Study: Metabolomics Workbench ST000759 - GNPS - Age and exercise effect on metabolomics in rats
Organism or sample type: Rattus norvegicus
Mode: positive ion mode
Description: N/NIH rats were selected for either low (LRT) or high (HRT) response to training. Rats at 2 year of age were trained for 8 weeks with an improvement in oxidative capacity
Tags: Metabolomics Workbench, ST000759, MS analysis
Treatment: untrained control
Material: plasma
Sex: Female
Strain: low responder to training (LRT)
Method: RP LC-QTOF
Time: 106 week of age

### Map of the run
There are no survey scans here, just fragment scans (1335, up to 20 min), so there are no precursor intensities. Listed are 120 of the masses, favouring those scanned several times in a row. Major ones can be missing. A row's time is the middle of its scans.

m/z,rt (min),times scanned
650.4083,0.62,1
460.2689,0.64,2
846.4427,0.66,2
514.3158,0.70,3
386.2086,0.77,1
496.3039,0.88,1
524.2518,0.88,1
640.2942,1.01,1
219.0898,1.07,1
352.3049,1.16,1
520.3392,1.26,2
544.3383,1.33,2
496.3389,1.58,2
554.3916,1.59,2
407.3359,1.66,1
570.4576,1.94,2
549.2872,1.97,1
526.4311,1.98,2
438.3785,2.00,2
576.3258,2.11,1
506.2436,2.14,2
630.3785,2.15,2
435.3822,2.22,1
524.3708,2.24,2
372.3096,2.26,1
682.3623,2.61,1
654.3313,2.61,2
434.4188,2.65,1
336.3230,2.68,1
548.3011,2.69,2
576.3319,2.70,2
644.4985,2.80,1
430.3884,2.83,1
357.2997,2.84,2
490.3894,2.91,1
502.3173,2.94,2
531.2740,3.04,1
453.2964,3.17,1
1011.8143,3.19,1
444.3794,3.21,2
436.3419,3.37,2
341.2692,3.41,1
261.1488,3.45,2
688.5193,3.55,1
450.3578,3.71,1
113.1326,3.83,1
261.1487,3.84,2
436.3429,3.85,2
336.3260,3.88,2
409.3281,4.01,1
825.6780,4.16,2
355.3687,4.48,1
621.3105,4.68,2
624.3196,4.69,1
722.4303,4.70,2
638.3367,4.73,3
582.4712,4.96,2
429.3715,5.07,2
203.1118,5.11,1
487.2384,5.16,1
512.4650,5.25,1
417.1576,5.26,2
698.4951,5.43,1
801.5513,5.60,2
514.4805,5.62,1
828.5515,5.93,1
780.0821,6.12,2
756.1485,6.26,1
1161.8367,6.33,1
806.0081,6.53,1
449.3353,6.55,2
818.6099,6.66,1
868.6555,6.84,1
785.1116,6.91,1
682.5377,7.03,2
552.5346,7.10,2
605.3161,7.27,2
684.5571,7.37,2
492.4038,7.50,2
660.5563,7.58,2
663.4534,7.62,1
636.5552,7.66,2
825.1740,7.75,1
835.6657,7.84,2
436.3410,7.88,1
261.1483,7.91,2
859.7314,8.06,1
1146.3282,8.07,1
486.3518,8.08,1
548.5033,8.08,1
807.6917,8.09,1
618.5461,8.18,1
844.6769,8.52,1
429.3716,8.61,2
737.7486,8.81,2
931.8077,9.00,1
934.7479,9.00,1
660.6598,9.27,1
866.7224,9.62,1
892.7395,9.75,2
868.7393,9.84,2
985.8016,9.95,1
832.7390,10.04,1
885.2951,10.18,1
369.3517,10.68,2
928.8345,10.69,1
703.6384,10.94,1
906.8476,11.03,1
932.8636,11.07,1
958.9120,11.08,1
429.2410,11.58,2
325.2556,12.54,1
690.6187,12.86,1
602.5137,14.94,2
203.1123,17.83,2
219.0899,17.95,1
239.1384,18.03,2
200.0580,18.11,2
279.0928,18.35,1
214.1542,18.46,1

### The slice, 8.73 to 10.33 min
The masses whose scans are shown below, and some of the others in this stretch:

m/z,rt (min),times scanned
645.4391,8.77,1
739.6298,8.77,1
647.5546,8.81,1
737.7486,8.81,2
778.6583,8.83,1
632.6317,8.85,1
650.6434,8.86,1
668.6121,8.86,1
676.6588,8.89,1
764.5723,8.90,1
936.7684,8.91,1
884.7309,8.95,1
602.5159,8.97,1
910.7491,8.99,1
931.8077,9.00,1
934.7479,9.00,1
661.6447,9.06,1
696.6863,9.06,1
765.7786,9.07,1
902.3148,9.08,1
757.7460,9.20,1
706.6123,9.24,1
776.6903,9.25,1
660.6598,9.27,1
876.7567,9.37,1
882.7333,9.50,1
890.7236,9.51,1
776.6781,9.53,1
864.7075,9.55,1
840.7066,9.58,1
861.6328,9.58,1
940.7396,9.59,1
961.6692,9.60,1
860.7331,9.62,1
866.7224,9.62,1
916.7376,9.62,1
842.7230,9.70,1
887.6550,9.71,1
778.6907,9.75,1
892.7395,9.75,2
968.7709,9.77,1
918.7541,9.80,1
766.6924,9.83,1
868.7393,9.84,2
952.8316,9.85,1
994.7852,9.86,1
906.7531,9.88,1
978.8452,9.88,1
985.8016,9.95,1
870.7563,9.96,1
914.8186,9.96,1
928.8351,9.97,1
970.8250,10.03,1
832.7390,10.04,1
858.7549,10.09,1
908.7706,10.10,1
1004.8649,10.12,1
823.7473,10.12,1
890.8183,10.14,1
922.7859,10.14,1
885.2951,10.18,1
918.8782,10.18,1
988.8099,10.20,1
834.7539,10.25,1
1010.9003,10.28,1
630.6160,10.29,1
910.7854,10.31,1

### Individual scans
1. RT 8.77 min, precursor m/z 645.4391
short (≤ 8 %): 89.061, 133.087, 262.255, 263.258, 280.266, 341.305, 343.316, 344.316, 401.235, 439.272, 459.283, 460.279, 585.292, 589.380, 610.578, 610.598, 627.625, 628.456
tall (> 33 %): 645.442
Neutral losses: C4H8 to 589.380. Fragments with one fitting formula: 133.087 C6H13O3+, 89.061 C4H9O2+.

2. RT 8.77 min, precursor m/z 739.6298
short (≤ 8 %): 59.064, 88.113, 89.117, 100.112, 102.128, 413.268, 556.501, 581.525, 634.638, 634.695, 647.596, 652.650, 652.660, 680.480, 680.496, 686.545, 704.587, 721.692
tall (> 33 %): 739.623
Fragments with one fitting formula: 102.128 C6H16N+, 100.112 C6H14N+.

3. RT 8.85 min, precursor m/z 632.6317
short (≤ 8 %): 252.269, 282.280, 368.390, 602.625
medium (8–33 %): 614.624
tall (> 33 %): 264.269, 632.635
Composition C42H82NO2+; not identified further. (p = 1.00).
Peak formulas, by exact mass:
252.269 C17H34N+
264.269 C18H34N+
282.280 C18H36NO+
602.625 C41H80NO+
614.624 C42H80NO+
632.635 C42H82NO2+ precursor

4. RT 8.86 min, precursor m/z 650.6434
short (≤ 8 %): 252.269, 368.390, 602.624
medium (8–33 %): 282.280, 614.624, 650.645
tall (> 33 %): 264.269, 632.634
The fragments point to ceramide: Cer 18:1;O2/24:0, C42H83NO3, [M+H]+.
Peak formulas, by exact mass:
252.269 C17H34N+
264.269 C18H34N+
282.280 C18H36NO+
602.624 C41H80NO+
614.624 C42H80NO+
632.634 C42H82NO2+
650.645 C42H84NO3+ precursor

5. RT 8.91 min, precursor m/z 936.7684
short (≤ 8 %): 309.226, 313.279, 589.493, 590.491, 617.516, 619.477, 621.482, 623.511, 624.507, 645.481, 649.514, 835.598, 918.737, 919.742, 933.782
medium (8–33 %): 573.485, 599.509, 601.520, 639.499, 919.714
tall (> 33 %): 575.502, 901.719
Ion formula probably C59H102NO7+.

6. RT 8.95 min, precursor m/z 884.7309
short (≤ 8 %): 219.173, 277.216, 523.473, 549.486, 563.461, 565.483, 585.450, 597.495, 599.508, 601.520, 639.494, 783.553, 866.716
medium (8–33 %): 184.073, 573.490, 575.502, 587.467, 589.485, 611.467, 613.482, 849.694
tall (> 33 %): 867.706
C55H98NO7+; most likely C55H94O7 as [M+NH4]+. No structure assigned. (p = 0.97). Class: Glycerolipids.
Peak formulas, by exact mass:
549.486 C35H65O4+
573.490 C37H65O4+
575.502 C37H67O4+
585.450 C37H61O5+
587.467 C37H63O5+
589.485 C37H65O5+
599.508 C39H67O4+
601.520 C39H69O4+
611.467 C39H63O5+
613.482 C39H65O5+
849.694 C55H93O6+
867.706 C55H95O7+

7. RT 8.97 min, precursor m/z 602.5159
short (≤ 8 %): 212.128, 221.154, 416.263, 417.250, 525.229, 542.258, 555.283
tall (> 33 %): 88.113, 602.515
Fragments with one fitting formula: 88.113 C5H14N+. Tentative formulas, best first: C38H68NO4+ 0.48.

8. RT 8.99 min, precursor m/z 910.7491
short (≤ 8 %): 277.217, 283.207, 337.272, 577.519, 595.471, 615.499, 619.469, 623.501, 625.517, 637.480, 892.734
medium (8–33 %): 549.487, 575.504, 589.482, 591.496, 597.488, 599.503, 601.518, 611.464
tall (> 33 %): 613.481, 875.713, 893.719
Composition C55H101NNaO7+; not identified further. Another ion of the same compound would help confirm this. (p = 0.95).
Peak formulas, by exact mass:
277.217 C18H29O2+
591.496 C35H68NaO5+
611.464 C37H64NaO5+
623.501 C39H68NaO4+
637.480 C39H66NaO5+
893.719 C55H98NaO7+

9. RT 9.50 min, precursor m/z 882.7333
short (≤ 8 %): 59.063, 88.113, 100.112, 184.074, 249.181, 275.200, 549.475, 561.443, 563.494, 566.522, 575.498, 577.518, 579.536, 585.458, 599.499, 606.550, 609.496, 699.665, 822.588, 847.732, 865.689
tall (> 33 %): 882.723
Fragments with one fitting formula: 100.112 C6H14N+, 88.113 C5H14N+.

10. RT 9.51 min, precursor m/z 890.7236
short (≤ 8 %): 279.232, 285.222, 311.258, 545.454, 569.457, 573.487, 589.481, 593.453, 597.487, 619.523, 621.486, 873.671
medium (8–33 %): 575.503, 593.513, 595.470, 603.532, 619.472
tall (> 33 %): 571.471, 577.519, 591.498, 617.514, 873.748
Ion formula probably C57H96NO6+.
Peak formulas, by exact mass:
571.471 C37H63O4+
575.503 C37H67O4+
577.519 C37H69O4+
591.498 C37H67O5+
593.513 C37H69O5+
595.470 C39H63O4+
597.487 C39H65O4+
617.514 C39H69O5+
619.472 C41H63O4+

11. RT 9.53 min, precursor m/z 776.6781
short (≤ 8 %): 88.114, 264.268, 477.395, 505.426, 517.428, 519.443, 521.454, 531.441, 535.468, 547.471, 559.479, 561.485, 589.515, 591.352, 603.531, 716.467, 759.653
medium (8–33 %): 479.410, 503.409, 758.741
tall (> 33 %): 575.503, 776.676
[M+NH4]+ of TG 45:3, C48H86O6 (rule-based lipid annotation). Sum composition; the individual chains are not resolved.
Peak formulas, by exact mass:
264.268 C18H34N+
477.395 C30H53O4+
479.410 C30H55O4+
503.409 C32H55O4+
505.426 C32H57O4+
517.428 C33H57O4+
519.443 C33H59O4+
531.441 C34H59O4+
547.471 C35H63O4+
575.503 C37H67O4+
759.653 C48H87O6+
776.676 C48H90NO6+ precursor

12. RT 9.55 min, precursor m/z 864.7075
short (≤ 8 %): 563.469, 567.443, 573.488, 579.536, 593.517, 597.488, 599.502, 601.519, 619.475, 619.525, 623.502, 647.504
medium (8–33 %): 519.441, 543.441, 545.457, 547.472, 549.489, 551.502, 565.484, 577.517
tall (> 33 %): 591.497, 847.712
Ion formula probably C55H94NO6+.
Peak formulas, by exact mass:
519.441 C33H59O4+
543.441 C35H59O4+
545.457 C35H61O4+
547.472 C35H63O4+
549.489 C35H65O4+
551.502 C35H67O4+
563.469 C35H63O5+
565.484 C35H65O5+
567.443 C37H59O4+
573.488 C37H65O4+
591.497 C37H67O5+
597.488 C39H65O4+
599.502 C39H67O4+
601.519 C39H69O4+
619.475 C41H63O4+
623.502 C41H67O4+
647.504 C43H67O4+

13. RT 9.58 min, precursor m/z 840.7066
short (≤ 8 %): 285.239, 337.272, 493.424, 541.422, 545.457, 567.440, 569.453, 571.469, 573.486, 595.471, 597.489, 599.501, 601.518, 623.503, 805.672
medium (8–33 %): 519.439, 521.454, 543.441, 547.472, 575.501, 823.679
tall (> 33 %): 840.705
triacylglycerol; TG 50:6; C53H90O6; [M+NH4]+.
Peak formulas, by exact mass:
493.424 C31H57O4+
543.441 C35H59O4+
545.457 C35H61O4+
547.472 C35H63O4+
567.440 C37H59O4+
573.486 C37H65O4+
595.471 C39H63O4+
597.489 C39H65O4+
601.518 C39H69O4+
623.503 C41H67O4+
805.672 C53H89O5+
823.679 C53H91O6+
840.705 C53H94NO6+ precursor

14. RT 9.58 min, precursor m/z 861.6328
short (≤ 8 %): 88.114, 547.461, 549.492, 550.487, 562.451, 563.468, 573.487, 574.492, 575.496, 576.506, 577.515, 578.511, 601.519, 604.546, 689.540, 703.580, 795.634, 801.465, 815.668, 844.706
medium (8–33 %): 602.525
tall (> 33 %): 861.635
Appears at about the same time as scan 13, and together they fit one molecule, C53H90O6, as [M+NH4]+ there and [M+K]+ here. The ion is then C53H90KO6+.

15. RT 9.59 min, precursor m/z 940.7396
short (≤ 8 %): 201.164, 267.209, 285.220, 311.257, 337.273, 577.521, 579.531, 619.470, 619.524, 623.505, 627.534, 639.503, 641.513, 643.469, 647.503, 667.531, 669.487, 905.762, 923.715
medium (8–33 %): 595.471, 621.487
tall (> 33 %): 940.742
[M+NH4]+ of TG 58:12, C61H94O6 (rule-based lipid annotation).
Peak formulas, by exact mass:
201.164 C15H21+
285.220 C20H29O+
337.273 C21H37O3+
577.521 C37H69O4+
595.471 C39H63O4+
619.524 C46H67+
621.487 C41H65O4+
623.505 C41H67O4+
627.534 C41H71O4+
641.513 C41H69O5+
647.503 C43H67O4+
667.531 C43H71O5+
669.487 C45H65O4+
923.715 C61H95O6+
940.742 C61H98NO6+ precursor

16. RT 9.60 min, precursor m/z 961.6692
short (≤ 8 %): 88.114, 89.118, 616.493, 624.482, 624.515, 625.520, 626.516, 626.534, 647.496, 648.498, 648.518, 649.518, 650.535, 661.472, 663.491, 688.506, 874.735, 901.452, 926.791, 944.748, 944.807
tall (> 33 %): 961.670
Elutes with scan 15, and together they fit one molecule, C61H94O6, as [M+NH4]+ there and [M+K]+ here. That would make the ion C61H94KO6+.

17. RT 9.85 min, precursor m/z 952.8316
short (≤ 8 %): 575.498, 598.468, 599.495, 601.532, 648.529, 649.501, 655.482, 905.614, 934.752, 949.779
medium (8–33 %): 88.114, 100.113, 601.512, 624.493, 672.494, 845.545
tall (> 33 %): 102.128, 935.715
Composition C61H110NO6+; not identified further. (p = 1.00) Class: Glycerolipids.

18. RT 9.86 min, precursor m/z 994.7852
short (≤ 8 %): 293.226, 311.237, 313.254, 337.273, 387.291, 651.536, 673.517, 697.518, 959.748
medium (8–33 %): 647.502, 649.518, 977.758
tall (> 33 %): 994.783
triacylglycerol; TG 62:13; C65H100O6; [M+NH4]+. Sum composition; the individual chains are not resolved.
Peak formulas, by exact mass:
311.237 C22H31O+
337.273 C21H37O3+
647.502 C43H67O4+
649.518 C43H69O4+
697.518 C47H69O4+
977.758 C65H101O6+
994.783 C65H104NO6+ precursor

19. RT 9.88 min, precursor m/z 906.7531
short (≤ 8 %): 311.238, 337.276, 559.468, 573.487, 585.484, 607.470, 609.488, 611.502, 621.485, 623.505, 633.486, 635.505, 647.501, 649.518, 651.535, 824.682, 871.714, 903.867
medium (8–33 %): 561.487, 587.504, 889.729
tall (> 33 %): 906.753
triacylglycerol; TG 55:8; C58H96O6; [M+NH4]+.
Peak formulas, by exact mass:
311.238 C22H31O+
337.276 C21H37O3+
561.487 C36H65O4+
573.487 C37H65O4+
587.504 C38H67O4+
607.470 C40H63O4+
609.488 C40H65O4+
611.502 C40H67O4+
623.505 C41H67O4+
635.505 C42H67O4+
649.518 C43H69O4+
651.535 C43H71O4+
824.682 C52H90NO6+
889.729 C58H97O6+
906.753 C58H100NO6+ precursor

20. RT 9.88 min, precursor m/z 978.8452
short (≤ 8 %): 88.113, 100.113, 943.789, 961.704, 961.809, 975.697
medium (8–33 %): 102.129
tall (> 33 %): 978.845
Fragments with one fitting formula: 102.129 C6H16N+, 100.113 C6H14N+, 88.113 C5H14N+.

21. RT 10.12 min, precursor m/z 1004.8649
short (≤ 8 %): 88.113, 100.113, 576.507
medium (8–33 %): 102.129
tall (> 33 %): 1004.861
Ion formula probably C63H115NNaO6+. Another ion of the same compound would help confirm this. (p = 0.60).
Peak formulas, by exact mass:
88.113 C5H14N+
100.113 C6H14N+
102.129 C6H16N+
1004.861 C63H115NNaO6+ precursor

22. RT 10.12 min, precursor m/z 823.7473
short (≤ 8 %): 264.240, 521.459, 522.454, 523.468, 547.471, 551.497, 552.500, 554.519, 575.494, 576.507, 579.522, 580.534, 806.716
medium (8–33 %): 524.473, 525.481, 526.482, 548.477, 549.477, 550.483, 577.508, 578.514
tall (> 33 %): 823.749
Ion formula probably C50H99N2O6+. (p = 0.58).
Peak formulas, by exact mass:
521.459 C33H61O4+
522.454 C32H60NO4+
526.482 C32H64NO4+
547.471 C30H63N2O6+
549.477 C34H63NO4+•
550.483 C34H64NO4+
552.500 C34H66NO4+
577.508 C36H67NO4+•
578.514 C36H68NO4+
580.534 C36H70NO4+
823.749 C50H99N2O6+ precursor

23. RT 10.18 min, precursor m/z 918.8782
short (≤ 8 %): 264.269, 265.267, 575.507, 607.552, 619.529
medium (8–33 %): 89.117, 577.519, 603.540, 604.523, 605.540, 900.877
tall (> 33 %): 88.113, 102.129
Fragments with one fitting formula: 102.129 C6H16N+, 88.113 C5H14N+.

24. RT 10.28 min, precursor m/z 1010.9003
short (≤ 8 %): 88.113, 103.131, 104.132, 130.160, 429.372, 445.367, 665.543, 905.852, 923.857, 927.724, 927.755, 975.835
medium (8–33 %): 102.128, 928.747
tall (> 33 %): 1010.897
Fragments with one fitting formula: 102.128 C6H16N+, 88.113 C5H14N+.

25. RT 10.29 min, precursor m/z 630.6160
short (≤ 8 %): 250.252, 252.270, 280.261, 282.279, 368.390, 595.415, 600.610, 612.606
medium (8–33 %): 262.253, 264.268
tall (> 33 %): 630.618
Fragments are those of a ceramide. Mass fits Cer 42:2;O2, C42H81NO3, as [M+H-H2O]+.
Peak formulas, by exact mass:
252.270 C17H34N+
262.253 C18H32N+
282.279 C18H36NO+
600.610 C41H78NO+
612.606 C42H78NO+
630.618 C42H80NO2+ precursor

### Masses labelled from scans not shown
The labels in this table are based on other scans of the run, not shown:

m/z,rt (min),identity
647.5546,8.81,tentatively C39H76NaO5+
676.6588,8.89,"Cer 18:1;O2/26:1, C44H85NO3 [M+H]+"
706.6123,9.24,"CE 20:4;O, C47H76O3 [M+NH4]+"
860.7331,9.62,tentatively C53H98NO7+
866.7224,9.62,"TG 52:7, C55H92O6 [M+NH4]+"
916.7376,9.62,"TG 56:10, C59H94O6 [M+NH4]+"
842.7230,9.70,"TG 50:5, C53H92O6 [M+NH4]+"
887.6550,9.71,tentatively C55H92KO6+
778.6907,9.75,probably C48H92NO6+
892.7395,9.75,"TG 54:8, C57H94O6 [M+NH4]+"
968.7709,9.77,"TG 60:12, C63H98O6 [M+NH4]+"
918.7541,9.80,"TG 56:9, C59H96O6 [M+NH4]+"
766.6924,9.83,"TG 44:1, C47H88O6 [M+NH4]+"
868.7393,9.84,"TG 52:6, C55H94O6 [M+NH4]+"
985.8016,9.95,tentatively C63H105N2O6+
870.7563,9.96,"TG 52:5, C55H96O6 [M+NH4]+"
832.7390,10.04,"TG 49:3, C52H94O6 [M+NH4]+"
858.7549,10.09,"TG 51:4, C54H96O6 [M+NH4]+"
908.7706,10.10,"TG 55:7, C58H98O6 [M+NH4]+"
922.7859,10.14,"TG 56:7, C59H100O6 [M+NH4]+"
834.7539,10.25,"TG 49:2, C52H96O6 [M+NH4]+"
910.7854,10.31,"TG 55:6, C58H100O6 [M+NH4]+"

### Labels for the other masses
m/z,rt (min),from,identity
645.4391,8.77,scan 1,unknown
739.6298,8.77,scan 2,unknown
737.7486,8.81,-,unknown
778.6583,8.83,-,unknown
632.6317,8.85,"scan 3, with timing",probably [M+H-H2O]+ of the molecule that gives 650.6434 (Cer 18:1;O2/24:0)
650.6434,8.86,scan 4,"Cer 18:1;O2/24:0, C42H83NO3 [M+H]+"
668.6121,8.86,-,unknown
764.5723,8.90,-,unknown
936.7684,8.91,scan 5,tentatively C59H102NO7+
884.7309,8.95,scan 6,probably C55H94O7 [M+NH4]+
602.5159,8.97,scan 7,unknown
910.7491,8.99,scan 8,probably C55H101NNaO7+
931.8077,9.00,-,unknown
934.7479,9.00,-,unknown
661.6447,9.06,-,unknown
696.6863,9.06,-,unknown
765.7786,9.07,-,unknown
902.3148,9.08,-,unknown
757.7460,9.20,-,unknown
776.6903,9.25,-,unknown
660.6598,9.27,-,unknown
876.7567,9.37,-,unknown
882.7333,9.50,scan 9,unknown
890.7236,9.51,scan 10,tentatively C57H96NO6+
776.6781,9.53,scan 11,"TG 45:3, C48H86O6 [M+NH4]+"
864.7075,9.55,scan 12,tentatively C55H94NO6+
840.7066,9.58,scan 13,"TG 50:6, C53H90O6 [M+NH4]+"
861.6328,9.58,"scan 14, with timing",probably [M+K]+ of the molecule that gives 840.7066 (TG 50:6)
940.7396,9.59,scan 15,"TG 58:12, C61H94O6 [M+NH4]+"
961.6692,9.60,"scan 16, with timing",probably [M+K]+ of the molecule that gives 940.7396 (TG 58:12)
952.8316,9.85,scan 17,C61H110NO6+
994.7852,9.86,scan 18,"TG 62:13, C65H100O6 [M+NH4]+"
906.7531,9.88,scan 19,"TG 55:8, C58H96O6 [M+NH4]+"
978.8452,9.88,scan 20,unknown
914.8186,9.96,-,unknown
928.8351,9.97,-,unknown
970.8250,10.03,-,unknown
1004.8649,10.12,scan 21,tentatively C63H115NNaO6+
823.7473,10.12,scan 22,tentatively C50H99N2O6+
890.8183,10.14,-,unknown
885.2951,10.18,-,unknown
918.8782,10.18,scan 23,unknown
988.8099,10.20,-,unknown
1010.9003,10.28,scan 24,unknown
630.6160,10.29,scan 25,"Cer 42:2;O2, C42H81NO3 [M+H-H2O]+"

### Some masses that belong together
- At 8.86 min, 2 masses probably come from one molecule, Cer 18:1;O2/24:0 (C42H83NO3): 650.6434 [M+H]+ and 632.6317 [M+H-H2O]+.
- At 9.58 min, 2 masses probably come from one molecule, TG 50:6 (C53H90O6): 840.7066 [M+NH4]+ and 861.6328 [M+K]+.
- At 9.59 min, 2 masses probably come from one molecule, TG 58:12 (C61H94O6): 940.7396 [M+NH4]+ and 961.6692 [M+K]+.